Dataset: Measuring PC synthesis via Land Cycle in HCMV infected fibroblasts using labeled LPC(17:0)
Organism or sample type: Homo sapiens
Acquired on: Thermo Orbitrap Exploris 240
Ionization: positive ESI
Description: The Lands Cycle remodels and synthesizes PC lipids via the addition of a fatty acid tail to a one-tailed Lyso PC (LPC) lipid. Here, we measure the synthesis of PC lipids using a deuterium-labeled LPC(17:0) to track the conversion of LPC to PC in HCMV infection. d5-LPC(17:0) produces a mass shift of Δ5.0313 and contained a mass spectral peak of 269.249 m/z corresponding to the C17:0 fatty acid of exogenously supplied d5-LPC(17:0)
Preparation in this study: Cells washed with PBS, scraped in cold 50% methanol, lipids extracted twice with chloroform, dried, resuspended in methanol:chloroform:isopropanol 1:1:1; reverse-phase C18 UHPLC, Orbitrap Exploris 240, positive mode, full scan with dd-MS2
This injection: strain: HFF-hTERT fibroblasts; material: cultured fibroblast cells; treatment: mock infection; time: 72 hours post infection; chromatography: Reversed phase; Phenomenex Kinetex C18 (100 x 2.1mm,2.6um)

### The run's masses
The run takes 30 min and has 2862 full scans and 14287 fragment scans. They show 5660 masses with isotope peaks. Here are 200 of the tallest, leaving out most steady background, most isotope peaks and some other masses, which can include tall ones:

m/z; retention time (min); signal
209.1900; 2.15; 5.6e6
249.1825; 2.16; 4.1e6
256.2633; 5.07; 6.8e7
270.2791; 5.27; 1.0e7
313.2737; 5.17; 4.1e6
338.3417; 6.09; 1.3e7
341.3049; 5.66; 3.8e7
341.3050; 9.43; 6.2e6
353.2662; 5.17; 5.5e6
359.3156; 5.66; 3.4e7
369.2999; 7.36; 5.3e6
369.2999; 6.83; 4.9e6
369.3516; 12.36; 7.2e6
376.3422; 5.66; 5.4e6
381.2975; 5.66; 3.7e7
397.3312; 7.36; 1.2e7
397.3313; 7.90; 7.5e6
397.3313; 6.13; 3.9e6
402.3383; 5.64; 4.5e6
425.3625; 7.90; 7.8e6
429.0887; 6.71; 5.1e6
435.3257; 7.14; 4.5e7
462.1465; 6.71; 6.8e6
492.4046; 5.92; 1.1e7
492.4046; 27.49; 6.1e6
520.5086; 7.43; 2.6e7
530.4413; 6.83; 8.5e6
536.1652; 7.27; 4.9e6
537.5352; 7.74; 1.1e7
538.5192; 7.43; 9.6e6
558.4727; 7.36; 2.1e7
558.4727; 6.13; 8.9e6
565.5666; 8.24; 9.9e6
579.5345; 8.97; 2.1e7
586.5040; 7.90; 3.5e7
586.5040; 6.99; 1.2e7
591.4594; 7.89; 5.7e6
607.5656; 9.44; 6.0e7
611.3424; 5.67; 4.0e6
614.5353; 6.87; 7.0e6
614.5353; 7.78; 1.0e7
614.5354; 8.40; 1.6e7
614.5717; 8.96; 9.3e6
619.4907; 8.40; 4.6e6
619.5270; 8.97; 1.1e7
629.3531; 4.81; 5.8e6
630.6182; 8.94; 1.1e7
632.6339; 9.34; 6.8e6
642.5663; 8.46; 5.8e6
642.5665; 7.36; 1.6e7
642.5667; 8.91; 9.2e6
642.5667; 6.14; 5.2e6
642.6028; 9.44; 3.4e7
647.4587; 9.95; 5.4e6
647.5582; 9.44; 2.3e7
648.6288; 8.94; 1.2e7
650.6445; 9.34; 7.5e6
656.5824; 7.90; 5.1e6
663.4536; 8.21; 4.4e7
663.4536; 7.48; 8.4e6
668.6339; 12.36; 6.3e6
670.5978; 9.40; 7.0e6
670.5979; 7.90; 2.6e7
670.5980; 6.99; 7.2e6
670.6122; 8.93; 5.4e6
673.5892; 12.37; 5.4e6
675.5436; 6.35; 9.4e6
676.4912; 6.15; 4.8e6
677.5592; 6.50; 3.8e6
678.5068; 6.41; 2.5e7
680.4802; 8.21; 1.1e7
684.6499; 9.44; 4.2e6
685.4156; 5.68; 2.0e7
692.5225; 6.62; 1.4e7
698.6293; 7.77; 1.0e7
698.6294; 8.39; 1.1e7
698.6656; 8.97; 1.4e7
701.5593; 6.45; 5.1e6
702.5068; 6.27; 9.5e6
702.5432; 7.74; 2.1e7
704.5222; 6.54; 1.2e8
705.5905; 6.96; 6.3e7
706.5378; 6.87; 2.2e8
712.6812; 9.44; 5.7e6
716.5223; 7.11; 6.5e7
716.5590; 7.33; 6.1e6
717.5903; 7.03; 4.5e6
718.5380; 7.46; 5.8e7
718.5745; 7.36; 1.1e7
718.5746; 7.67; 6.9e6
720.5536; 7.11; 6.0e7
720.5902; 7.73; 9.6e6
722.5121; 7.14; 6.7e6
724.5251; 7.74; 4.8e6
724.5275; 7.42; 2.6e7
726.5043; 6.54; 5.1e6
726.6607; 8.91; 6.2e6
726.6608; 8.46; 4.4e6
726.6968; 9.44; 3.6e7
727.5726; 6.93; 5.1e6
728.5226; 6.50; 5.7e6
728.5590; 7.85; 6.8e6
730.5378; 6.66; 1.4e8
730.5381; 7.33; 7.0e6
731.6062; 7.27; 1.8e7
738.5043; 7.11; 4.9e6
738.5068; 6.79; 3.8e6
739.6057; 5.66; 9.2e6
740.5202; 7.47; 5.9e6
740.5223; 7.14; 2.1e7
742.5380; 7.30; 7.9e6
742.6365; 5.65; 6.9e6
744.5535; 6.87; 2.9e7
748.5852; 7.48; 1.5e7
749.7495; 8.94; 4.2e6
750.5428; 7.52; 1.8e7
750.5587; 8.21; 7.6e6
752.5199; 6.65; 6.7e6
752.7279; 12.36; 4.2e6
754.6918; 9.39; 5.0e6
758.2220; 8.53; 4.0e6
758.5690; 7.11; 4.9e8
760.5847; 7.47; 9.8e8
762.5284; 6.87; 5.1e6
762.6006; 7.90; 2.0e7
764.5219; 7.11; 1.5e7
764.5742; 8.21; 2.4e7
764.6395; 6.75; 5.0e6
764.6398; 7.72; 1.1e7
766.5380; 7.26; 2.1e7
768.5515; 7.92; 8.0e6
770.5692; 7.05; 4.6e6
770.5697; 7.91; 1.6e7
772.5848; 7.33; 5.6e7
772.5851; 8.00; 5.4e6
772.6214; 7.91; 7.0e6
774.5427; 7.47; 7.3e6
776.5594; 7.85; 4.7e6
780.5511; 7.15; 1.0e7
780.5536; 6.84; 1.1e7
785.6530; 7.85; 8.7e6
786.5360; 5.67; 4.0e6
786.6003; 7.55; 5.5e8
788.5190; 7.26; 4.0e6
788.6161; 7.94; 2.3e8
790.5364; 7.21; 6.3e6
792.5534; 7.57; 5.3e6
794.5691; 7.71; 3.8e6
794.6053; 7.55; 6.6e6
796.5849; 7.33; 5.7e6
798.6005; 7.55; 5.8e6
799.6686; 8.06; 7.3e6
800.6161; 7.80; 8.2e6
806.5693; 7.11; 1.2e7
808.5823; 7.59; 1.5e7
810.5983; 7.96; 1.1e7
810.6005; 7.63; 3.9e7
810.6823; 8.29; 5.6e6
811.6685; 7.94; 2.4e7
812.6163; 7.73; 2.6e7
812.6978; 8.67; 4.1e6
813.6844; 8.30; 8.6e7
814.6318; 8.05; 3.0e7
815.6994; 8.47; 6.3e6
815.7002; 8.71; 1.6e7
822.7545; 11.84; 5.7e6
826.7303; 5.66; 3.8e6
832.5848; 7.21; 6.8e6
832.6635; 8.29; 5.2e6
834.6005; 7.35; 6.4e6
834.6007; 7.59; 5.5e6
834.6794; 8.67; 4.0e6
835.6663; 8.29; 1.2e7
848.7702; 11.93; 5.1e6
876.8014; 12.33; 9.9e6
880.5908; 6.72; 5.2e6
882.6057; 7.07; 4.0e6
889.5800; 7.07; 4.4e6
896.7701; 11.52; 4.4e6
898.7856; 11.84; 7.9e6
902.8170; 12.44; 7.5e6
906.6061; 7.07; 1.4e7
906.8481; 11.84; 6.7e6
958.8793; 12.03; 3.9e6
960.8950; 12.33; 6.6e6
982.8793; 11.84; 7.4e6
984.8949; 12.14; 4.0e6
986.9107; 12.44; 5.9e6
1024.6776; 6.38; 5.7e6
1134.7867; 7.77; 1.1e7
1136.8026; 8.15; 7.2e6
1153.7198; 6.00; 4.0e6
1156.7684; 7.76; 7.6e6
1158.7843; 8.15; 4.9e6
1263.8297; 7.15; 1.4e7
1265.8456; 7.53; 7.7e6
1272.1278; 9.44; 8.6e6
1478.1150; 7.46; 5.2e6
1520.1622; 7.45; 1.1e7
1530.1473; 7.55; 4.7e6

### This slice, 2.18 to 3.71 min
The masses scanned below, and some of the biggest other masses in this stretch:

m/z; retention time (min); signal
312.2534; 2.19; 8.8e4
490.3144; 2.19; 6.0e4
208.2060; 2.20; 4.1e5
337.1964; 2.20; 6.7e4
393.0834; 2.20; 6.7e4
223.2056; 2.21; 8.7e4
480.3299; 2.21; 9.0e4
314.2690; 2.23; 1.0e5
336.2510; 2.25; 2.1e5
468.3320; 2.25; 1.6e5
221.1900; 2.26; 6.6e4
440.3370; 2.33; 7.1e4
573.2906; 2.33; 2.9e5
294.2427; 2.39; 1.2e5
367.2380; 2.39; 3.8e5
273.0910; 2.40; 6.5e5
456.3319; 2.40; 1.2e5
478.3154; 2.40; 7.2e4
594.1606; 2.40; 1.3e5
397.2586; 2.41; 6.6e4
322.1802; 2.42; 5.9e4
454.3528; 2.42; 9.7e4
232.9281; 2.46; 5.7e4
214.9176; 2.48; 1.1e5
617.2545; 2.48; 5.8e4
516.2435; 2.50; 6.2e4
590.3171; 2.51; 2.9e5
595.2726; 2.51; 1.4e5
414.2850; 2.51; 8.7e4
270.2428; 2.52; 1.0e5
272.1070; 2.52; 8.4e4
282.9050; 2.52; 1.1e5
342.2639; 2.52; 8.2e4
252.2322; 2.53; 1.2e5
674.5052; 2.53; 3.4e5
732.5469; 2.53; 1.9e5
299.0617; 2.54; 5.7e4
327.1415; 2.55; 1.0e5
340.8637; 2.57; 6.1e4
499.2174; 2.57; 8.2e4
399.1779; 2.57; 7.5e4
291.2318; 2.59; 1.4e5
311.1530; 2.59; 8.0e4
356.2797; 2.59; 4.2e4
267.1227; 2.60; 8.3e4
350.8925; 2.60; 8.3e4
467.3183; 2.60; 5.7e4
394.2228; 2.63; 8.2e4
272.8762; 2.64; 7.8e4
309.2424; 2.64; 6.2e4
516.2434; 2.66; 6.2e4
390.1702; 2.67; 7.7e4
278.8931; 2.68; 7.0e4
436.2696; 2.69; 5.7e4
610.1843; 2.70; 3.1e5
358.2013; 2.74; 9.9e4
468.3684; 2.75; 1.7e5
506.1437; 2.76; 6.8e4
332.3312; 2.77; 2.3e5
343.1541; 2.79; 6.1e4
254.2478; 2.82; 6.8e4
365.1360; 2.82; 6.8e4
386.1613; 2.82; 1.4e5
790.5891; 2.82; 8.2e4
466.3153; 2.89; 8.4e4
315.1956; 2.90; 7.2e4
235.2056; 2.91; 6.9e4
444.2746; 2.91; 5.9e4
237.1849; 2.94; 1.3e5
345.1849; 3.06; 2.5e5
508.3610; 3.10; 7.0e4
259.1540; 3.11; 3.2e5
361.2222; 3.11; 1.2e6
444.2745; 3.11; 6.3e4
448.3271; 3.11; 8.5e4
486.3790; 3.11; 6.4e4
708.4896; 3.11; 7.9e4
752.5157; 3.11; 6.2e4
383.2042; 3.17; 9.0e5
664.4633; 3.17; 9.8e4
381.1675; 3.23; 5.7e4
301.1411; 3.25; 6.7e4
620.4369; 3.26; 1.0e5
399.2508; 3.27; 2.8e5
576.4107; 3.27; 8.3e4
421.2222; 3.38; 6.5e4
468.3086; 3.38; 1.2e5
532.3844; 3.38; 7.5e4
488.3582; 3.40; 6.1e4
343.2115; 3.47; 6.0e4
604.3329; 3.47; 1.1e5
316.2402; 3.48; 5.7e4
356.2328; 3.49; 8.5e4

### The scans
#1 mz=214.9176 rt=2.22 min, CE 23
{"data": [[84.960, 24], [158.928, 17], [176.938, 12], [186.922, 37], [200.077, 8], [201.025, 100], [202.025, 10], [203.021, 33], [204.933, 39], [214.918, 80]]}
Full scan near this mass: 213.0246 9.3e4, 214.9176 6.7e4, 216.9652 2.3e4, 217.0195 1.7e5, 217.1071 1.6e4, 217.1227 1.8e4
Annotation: Likely inorganic or metal-containing ion.

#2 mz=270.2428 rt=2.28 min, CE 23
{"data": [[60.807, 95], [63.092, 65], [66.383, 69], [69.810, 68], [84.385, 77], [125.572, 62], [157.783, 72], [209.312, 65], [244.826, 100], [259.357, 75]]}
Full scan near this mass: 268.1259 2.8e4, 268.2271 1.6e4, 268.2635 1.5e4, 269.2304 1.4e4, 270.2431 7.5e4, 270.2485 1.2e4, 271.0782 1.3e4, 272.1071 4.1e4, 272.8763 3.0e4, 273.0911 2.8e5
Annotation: Ion formula probably C16H32NO2+. This scan alone may not settle the call. Much of the strong signal is not assigned to this ion.

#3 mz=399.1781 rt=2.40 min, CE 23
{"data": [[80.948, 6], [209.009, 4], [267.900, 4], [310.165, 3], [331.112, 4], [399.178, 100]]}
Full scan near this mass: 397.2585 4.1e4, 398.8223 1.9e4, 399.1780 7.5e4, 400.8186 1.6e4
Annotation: Ion formula probably C21H28NaO6+. This scan alone may not settle the call.

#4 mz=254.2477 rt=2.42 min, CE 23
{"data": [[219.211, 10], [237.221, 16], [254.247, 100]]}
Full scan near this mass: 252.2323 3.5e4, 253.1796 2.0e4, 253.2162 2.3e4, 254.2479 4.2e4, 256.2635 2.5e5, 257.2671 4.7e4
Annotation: Composition C16H32NO+; not identified further. This scan alone may not settle the call.
Fragment ions:
  219.211 C16H27+ (H2O + NH3 lost)
  237.221 C16H29O+ (NH3 lost)
  254.247 C16H32NO+ precursor

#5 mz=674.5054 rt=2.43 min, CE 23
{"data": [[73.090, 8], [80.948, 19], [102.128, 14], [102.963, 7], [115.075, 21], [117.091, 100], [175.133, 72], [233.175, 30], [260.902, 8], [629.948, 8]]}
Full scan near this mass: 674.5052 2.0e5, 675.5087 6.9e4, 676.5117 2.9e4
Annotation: Tentatively PPG (11), CC(O)COC(C)COC(C)COC(C)COC(C)COC(C)COC(C)COC(C)COC(C)COC(C)COC(C)CO (C33H68O12, [M+NH4]+). Likely class: Organooxygen compounds.
Chance of each structure for C33H68O12 [M+NH4]+:
  0.68 PPG (11), CC(O)COC(C)COC(C)COC(C)COC(C)COC(C)COC(C)COC(C)COC(C)COC(C)COC(C)CO
  0.32 other
Fragment ions:
  115.075 C6H11O2+
  117.091 C6H13O2+
  175.133 C9H19O3+
  233.175 C12H25O4+

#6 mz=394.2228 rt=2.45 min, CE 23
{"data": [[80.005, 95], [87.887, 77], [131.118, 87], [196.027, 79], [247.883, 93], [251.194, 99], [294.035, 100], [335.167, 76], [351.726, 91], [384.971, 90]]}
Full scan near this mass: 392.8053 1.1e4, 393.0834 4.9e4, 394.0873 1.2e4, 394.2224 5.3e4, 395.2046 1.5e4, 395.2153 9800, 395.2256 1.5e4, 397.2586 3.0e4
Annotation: Ion formula probably C21H32NO6+. Another ion of the same compound would help confirm this. Much of the strong signal is not assigned to this ion.

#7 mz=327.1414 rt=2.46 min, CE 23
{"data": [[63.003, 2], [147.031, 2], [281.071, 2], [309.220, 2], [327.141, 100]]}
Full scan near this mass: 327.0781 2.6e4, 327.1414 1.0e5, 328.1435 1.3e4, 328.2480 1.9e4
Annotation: Ion formula probably C14H24NaO7+. This scan alone may not settle the call.

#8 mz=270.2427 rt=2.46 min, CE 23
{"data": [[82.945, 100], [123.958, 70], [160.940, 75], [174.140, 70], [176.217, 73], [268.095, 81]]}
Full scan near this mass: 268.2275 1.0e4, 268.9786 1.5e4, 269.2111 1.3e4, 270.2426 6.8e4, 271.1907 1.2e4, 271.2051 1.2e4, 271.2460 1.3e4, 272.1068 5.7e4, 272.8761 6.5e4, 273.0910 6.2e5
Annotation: Ion formula probably C16H32NO2+. Much of the strong signal is not assigned to this ion.

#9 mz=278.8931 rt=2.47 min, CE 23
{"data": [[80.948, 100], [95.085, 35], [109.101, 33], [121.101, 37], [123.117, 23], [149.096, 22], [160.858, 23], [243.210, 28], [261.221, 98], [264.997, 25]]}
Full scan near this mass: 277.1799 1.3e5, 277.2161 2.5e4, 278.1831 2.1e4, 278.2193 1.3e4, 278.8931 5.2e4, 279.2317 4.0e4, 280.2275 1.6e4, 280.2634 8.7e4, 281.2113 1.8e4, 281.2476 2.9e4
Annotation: Not annotated. The spectrum may be mixed.

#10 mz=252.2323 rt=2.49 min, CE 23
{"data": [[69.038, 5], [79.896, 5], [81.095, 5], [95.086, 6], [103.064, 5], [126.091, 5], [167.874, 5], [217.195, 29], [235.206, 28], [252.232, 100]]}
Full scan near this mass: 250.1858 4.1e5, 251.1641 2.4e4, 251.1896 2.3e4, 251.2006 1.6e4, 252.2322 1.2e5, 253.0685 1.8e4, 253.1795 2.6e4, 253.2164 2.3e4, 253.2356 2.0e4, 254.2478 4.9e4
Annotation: Composition C16H30NO+; not identified further.
Chance of each structure for C16H29NO [M+H]+:
  0.14 CC1OC(C)C2(N)CC3CCCCC3(C)CC12C
  0.08 3-cyclopropyl-1-[3-(oxolan-2-yl)propyl]cyclohexan-1-amine, NC1(CCCC2CCCO2)CCCC(C2CC2)C1
  0.78 other
Fragment ions:
  95.086 C7H11+ (C9H19NO lost)
  126.091 C7H12NO+ (C9H18 lost)
  217.195 C16H25+ (H2O + NH3 lost)
  235.206 C16H27O+ (NH3 lost)
  252.232 C16H30NO+ precursor

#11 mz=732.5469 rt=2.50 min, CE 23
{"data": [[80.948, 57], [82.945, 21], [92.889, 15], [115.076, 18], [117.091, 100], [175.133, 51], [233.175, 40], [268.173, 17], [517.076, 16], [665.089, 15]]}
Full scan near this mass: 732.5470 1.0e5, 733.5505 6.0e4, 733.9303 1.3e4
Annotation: [M+NH4]+ of C36H74O13, probably PPG (12), CC(O)COC(C)COC(C)COC(C)COC(C)COC(C)COC(C)COC(C)COC(C)COC(C)COC(C)COC(C)CO. This scan alone may not settle the call.
Chance of each structure for C36H74O13 [M+NH4]+:
  0.79 PPG (12), CC(O)COC(C)COC(C)COC(C)COC(C)COC(C)COC(C)COC(C)COC(C)COC(C)COC(C)COC(C)CO
  0.21 other
Fragment ions:
  115.076 C6H11O2+
  117.091 C6H13O2+
  175.133 C9H19O3+
  233.175 C12H25O4+

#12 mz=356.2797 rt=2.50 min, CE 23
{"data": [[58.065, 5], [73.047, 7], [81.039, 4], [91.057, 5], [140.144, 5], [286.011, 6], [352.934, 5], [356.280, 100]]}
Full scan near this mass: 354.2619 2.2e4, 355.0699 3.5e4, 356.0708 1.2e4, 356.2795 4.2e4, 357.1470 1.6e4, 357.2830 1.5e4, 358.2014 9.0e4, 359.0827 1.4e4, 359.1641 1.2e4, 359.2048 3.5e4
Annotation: Likely siloxane background ion. This scan alone may not settle the call.

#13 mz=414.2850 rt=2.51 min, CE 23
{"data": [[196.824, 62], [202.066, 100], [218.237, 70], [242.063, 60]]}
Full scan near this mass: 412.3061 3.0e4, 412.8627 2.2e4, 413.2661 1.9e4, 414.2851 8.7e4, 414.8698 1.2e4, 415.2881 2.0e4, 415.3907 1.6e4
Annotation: Ion formula probably C22H40NO6+. Another ion of the same compound would help confirm this.

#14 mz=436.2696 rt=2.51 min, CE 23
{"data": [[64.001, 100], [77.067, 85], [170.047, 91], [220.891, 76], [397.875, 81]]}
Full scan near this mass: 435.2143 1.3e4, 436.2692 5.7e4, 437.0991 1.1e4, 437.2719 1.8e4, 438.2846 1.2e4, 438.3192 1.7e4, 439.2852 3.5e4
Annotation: Ion formula probably C24H38NO6+. Another ion of the same compound would help confirm this. Much of the strong signal is not assigned to this ion.

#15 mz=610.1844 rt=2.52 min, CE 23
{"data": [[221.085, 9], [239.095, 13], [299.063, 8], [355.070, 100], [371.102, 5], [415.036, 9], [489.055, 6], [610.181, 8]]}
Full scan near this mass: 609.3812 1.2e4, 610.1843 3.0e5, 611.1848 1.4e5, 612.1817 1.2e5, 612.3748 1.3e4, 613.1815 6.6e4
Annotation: Likely siloxane background ion.

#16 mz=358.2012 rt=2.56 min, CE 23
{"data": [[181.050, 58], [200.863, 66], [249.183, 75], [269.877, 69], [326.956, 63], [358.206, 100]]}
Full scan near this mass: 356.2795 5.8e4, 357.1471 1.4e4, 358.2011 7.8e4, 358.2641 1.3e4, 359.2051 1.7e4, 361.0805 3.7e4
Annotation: Ion formula probably C21H28NO4+. This scan alone may not settle the call.

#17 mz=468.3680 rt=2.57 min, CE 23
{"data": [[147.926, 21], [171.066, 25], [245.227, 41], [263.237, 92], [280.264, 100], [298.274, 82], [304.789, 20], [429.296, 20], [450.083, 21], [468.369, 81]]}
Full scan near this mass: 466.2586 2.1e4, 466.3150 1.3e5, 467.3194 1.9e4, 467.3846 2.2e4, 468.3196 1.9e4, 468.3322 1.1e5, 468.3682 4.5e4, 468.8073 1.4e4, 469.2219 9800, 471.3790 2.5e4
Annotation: Ion formula probably C27H50NO5+. The spectrum may be mixed.
Fragment ions:
  171.066 C8H11O4+
  245.227 C18H29+
  263.237 C18H31O+
  280.264 C18H34NO+ (C9H16O4 lost)
  298.274 C18H36NO2+ (C9H14O3 lost)
  468.369 C27H50NO5+ precursor

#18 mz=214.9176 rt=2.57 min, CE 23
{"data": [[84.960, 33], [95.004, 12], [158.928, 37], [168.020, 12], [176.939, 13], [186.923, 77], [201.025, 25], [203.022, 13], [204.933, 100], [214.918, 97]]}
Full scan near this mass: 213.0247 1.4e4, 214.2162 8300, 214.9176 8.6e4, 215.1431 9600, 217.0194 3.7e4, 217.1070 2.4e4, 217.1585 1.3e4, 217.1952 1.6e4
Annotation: Likely inorganic or metal-containing ion.

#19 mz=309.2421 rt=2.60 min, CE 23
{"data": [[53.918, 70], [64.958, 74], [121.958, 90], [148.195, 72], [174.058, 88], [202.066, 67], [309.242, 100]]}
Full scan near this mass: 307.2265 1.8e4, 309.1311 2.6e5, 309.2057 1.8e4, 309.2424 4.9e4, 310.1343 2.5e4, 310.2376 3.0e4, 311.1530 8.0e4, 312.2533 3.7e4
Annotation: Ion formula probably C19H33O3+. Another ion of the same compound would help confirm this. The spectrum may be mixed.

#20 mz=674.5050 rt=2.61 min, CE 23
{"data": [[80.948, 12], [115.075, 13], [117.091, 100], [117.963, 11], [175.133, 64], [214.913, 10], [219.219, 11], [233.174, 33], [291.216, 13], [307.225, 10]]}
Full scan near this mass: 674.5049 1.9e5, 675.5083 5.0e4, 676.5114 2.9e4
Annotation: Tentatively PPG (11), CC(O)COC(C)COC(C)COC(C)COC(C)COC(C)COC(C)COC(C)COC(C)COC(C)COC(C)CO (C33H68O12, [M+NH4]+). Likely class: Organooxygen compounds.
Chance of each structure for C33H68O12 [M+NH4]+:
  0.68 PPG (11), CC(O)COC(C)COC(C)COC(C)COC(C)COC(C)COC(C)COC(C)COC(C)COC(C)COC(C)CO
  0.32 other
Fragment ions:
  115.075 C6H11O2+
  117.091 C6H13O2+
  175.133 C9H19O3+
  233.174 C12H25O4+
  291.216 C15H31O5+

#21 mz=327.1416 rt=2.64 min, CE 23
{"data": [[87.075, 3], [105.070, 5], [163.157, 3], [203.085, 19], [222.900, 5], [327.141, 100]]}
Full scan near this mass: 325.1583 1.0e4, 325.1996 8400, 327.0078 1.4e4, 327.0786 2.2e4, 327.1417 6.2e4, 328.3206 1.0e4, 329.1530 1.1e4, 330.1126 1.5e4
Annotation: Ion formula probably C14H24NaO7+. This scan alone may not settle the call.

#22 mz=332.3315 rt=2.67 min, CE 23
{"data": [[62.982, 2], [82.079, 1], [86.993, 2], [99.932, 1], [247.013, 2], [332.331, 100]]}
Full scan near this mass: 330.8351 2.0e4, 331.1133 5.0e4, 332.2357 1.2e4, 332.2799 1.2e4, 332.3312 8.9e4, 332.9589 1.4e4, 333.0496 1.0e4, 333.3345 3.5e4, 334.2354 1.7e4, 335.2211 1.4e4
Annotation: Composition C23H42N+; not identified further. This scan alone may not settle the call.

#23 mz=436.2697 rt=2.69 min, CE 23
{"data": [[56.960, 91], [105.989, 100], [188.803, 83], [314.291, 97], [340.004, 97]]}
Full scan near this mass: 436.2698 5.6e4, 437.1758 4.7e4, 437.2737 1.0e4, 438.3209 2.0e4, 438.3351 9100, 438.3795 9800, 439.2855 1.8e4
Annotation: Ion formula probably C24H38NO6+. Another ion of the same compound would help confirm this. Much of the strong signal is not assigned to this ion.

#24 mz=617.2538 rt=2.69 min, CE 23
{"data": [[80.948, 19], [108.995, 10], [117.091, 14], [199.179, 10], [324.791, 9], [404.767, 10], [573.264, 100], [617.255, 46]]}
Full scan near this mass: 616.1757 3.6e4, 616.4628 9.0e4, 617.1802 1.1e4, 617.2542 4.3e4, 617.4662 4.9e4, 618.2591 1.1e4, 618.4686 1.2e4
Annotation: Losses from the precursor: CO2 to 573.264. The spectrum may be mixed.

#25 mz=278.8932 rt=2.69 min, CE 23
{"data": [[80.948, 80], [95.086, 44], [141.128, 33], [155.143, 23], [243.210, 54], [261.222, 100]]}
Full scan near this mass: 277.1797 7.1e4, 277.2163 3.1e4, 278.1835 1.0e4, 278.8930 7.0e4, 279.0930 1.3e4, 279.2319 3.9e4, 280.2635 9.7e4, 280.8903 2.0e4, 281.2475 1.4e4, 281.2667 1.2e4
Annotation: Unassigned.

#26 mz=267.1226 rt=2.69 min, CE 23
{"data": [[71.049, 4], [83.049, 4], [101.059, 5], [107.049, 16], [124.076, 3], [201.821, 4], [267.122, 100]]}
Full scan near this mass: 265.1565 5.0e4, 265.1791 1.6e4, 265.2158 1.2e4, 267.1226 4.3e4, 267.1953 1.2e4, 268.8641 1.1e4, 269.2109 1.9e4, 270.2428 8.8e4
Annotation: Composition C14H19O5+; not identified further. This scan alone may not settle the call.
Chance of each structure for C14H18O5 [M+H]+:
  0.12 COC1CC(O)C2OC(c3ccccc3)OCC2O1
  0.10 Methyl 4,6-O-benzylidene-3-deoxy-a-glucopyranoside, COC1OC2COC(c3ccccc3)OC2CC1O
  0.78 other
Fragment ions:
  71.049 C4H7O+ (C10H12O4 lost)
  83.049 C5H7O+ (C9H12O4 lost)
  101.059 C5H9O2+ (C9H10O3 lost)
  107.049 C7H7O+ (C7H12O4 lost)
  267.122 C14H19O5+ precursor

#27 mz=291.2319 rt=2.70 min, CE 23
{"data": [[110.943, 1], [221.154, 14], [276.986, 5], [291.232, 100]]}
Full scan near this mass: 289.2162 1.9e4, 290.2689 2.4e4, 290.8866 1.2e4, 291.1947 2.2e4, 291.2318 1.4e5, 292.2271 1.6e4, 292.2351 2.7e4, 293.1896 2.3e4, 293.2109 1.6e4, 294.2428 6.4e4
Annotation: Ion formula probably C19H31O2+.
Fragment ions:
  221.154 C14H21O2+ (C5H10 lost)
  291.232 C19H31O2+ precursor

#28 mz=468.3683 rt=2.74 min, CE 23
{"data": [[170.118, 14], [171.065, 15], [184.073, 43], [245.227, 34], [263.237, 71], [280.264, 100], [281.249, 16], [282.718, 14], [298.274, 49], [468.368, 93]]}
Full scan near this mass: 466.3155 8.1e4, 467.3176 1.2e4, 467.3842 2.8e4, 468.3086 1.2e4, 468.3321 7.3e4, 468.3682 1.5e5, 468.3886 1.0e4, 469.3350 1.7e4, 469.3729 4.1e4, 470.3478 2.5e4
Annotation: Ranked ion formulas (unconfirmed): C27H50NO5+, score 0.91. If C27H50NO5+: assigned ions: 298.274 C18H36NO2+, 280.264 C18H34NO+, 263.237 C18H31O+, 245.227 C18H29+, 171.065 C8H11O4+, 170.118 C9H16NO2+.

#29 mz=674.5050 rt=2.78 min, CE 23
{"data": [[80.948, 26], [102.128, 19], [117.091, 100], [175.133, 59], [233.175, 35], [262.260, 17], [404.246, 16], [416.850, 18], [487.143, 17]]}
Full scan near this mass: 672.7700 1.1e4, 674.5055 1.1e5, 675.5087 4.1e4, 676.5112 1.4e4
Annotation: [M+NH4]+ of C33H68O12, probably PPG (11), CC(O)COC(C)COC(C)COC(C)COC(C)COC(C)COC(C)COC(C)COC(C)COC(C)COC(C)CO. This scan alone may not settle the call.
Chance of each structure for C33H68O12 [M+NH4]+:
  0.76 PPG (11), CC(O)COC(C)COC(C)COC(C)COC(C)COC(C)COC(C)COC(C)COC(C)COC(C)COC(C)CO
  0.24 other
Fragment ions:
  117.091 C6H13O2+
  175.133 C9H19O3+
  233.175 C12H25O4+

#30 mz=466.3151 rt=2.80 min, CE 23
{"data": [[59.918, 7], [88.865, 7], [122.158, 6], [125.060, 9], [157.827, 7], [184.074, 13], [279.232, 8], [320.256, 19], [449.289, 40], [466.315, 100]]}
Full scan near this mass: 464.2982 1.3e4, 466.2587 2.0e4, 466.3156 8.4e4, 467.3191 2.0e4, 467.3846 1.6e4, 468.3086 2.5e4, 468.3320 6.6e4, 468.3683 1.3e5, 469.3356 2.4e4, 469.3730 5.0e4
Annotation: Losses from the precursor: NH3 to 449.289.

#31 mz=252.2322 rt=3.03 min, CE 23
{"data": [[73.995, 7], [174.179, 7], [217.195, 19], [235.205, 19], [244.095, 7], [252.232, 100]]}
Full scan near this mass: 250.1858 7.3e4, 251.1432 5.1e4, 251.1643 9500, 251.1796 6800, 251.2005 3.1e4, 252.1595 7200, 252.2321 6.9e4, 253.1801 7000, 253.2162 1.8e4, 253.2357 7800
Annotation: Composition C16H30NO+; not identified further.
Fragment ions:
  217.195 C16H25+ (H2O + NH3 lost)
  235.205 C16H27O+ (NH3 lost)
  252.232 C16H30NO+ precursor

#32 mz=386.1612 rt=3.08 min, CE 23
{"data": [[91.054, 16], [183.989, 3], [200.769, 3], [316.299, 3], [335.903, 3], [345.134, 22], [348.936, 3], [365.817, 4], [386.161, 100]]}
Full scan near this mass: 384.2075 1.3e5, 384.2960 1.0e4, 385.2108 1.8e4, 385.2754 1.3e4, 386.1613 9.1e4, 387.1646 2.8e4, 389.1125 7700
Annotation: Ion formula probably C22H20N5O2+.
Fragment ions:
  91.054 C7H7+
  345.134 C20H17N4O2+ (C2H3N lost)
  386.161 C22H20N5O2+ precursor

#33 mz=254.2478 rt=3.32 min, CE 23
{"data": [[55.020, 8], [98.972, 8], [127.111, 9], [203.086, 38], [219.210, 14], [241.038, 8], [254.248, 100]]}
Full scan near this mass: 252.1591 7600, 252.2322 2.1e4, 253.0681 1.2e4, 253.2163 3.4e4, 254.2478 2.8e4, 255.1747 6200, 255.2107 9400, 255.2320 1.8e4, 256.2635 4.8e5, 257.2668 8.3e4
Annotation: Composition C16H32NO+; not identified further. This scan alone may not settle the call.

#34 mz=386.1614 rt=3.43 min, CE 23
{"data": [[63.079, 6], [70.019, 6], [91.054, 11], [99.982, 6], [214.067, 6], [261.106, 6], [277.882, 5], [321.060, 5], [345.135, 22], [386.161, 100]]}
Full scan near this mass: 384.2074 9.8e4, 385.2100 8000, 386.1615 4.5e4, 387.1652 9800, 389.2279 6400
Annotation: Ion formula probably C22H20N5O2+. This scan alone may not settle the call.

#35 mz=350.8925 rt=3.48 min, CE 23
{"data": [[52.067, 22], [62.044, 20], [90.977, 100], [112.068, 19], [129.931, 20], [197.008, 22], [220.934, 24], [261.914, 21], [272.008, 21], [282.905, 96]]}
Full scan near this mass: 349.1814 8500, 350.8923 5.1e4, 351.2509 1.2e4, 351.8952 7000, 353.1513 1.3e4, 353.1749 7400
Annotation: Likely inorganic or metal-containing ion. This scan alone may not settle the call.

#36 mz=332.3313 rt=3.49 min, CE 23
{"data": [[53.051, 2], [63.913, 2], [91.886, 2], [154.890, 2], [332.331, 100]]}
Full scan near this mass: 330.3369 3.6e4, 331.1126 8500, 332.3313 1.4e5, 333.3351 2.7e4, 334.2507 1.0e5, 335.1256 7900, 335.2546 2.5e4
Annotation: Ion formula probably C23H42N+.

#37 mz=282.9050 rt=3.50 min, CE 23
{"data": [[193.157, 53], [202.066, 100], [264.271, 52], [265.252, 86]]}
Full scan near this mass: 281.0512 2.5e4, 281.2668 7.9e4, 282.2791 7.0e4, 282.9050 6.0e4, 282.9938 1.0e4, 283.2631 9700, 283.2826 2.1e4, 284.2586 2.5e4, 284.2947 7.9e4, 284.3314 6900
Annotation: Ion formula probably C8H5KO3PS2+. This scan alone may not settle the call. The spectrum may be mixed.

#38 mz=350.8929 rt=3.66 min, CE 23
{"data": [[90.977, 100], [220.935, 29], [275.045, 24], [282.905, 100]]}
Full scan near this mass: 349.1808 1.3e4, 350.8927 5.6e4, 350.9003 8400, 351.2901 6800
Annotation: Likely inorganic or metal-containing ion.

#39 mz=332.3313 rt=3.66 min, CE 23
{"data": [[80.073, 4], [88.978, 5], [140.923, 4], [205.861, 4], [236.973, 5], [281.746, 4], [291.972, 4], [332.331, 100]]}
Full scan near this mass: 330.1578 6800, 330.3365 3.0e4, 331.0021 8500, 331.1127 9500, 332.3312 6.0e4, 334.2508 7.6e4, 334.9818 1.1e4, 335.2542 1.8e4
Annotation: Composition C23H42N+; not identified further. This scan alone may not settle the call.

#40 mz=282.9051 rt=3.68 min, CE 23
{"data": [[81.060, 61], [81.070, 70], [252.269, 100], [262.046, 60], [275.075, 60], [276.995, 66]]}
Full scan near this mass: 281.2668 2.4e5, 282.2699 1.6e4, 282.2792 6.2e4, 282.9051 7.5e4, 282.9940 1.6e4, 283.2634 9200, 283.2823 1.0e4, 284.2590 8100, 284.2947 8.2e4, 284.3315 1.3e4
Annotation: Ion formula probably C8H5KO3PS2+. This scan alone may not settle the call. The spectrum may be mixed.

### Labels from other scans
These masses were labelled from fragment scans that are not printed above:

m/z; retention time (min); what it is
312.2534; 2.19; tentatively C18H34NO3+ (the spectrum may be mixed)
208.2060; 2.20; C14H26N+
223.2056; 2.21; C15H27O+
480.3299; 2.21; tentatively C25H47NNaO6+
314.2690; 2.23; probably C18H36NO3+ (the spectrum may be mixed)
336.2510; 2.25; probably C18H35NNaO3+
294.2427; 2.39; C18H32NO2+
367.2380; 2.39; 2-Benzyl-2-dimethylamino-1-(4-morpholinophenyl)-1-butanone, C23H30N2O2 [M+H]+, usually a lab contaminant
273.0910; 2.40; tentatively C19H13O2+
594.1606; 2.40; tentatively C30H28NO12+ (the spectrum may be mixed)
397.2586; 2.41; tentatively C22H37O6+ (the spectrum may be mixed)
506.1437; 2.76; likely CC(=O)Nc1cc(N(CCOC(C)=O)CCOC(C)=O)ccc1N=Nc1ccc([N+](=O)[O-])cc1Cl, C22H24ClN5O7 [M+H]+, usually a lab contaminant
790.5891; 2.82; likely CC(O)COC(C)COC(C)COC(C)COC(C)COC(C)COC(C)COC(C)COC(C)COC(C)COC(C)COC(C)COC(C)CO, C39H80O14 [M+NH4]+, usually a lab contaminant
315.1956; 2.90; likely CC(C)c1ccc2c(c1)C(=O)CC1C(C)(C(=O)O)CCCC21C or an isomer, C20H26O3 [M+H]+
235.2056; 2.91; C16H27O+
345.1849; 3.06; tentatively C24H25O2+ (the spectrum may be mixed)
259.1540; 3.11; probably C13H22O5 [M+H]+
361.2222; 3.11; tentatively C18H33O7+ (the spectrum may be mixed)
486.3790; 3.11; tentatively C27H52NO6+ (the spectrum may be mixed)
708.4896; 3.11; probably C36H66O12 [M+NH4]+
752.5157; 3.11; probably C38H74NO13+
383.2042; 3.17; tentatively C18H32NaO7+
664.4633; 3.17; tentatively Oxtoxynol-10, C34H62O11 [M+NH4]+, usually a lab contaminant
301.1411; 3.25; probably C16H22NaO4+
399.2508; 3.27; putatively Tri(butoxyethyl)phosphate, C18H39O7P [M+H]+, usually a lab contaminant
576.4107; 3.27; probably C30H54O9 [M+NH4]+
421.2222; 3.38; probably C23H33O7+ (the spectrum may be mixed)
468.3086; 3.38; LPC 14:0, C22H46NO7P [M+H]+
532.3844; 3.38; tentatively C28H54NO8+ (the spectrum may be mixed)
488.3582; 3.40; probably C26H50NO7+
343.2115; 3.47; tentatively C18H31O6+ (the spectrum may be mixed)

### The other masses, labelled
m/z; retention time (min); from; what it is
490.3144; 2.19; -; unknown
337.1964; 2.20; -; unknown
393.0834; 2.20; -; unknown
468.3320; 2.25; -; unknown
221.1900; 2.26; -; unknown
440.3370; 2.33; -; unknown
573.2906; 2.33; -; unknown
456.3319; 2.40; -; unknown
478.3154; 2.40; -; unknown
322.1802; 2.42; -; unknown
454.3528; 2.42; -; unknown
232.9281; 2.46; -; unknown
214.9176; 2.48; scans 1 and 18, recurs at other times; probably an inorganic or metal-containing ion (perhaps background, or a peak's tail)
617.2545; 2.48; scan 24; unknown
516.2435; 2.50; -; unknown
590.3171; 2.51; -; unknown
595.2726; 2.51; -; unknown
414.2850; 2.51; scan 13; tentatively C22H40NO6+
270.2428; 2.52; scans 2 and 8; tentatively C16H32NO2+ (the spectrum may be mixed)
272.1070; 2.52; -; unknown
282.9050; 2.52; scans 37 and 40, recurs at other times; tentatively C8H5KO3PS2+ (the spectrum may be mixed) (perhaps background, or a peak's tail)
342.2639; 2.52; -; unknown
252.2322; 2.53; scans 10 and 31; C16H30NO+
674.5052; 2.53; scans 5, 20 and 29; likely PPG (11), C33H68O12 [M+NH4]+, usually a lab contaminant
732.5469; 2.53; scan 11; likely PPG (12), C36H74O13 [M+NH4]+, usually a lab contaminant
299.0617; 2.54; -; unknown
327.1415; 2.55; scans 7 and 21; tentatively C14H24NaO7+
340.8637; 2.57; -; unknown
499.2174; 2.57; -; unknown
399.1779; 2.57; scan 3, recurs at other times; tentatively C21H28NaO6+ (perhaps background, or a peak's tail)
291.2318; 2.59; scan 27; tentatively C19H31O2+
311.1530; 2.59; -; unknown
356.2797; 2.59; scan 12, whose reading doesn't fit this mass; unknown
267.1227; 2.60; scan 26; probably C14H19O5+
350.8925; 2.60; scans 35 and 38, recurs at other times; probably an inorganic or metal-containing ion (perhaps background, or a peak's tail)
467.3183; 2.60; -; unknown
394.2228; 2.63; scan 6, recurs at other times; tentatively C21H32NO6+ (the spectrum may be mixed) (perhaps background, or a peak's tail)
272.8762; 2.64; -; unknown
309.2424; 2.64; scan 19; tentatively C19H33O3+ (the spectrum may be mixed)
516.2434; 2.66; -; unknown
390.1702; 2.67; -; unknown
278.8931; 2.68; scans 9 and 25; unknown
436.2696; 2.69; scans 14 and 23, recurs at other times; tentatively C24H38NO6+ (the spectrum may be mixed) (perhaps background, or a peak's tail)
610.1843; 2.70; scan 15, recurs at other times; probably a siloxane background ion (perhaps background, or a peak's tail)
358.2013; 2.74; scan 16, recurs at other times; tentatively C21H28NO4+ (perhaps background, or a peak's tail)
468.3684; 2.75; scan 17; tentatively C27H50NO5+ (the spectrum may be mixed)
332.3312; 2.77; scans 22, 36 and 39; probably C23H42N+
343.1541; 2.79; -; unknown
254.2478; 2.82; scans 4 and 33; probably C16H32NO+
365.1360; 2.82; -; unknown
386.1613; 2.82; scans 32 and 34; tentatively C22H20N5O2+
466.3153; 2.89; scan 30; unknown
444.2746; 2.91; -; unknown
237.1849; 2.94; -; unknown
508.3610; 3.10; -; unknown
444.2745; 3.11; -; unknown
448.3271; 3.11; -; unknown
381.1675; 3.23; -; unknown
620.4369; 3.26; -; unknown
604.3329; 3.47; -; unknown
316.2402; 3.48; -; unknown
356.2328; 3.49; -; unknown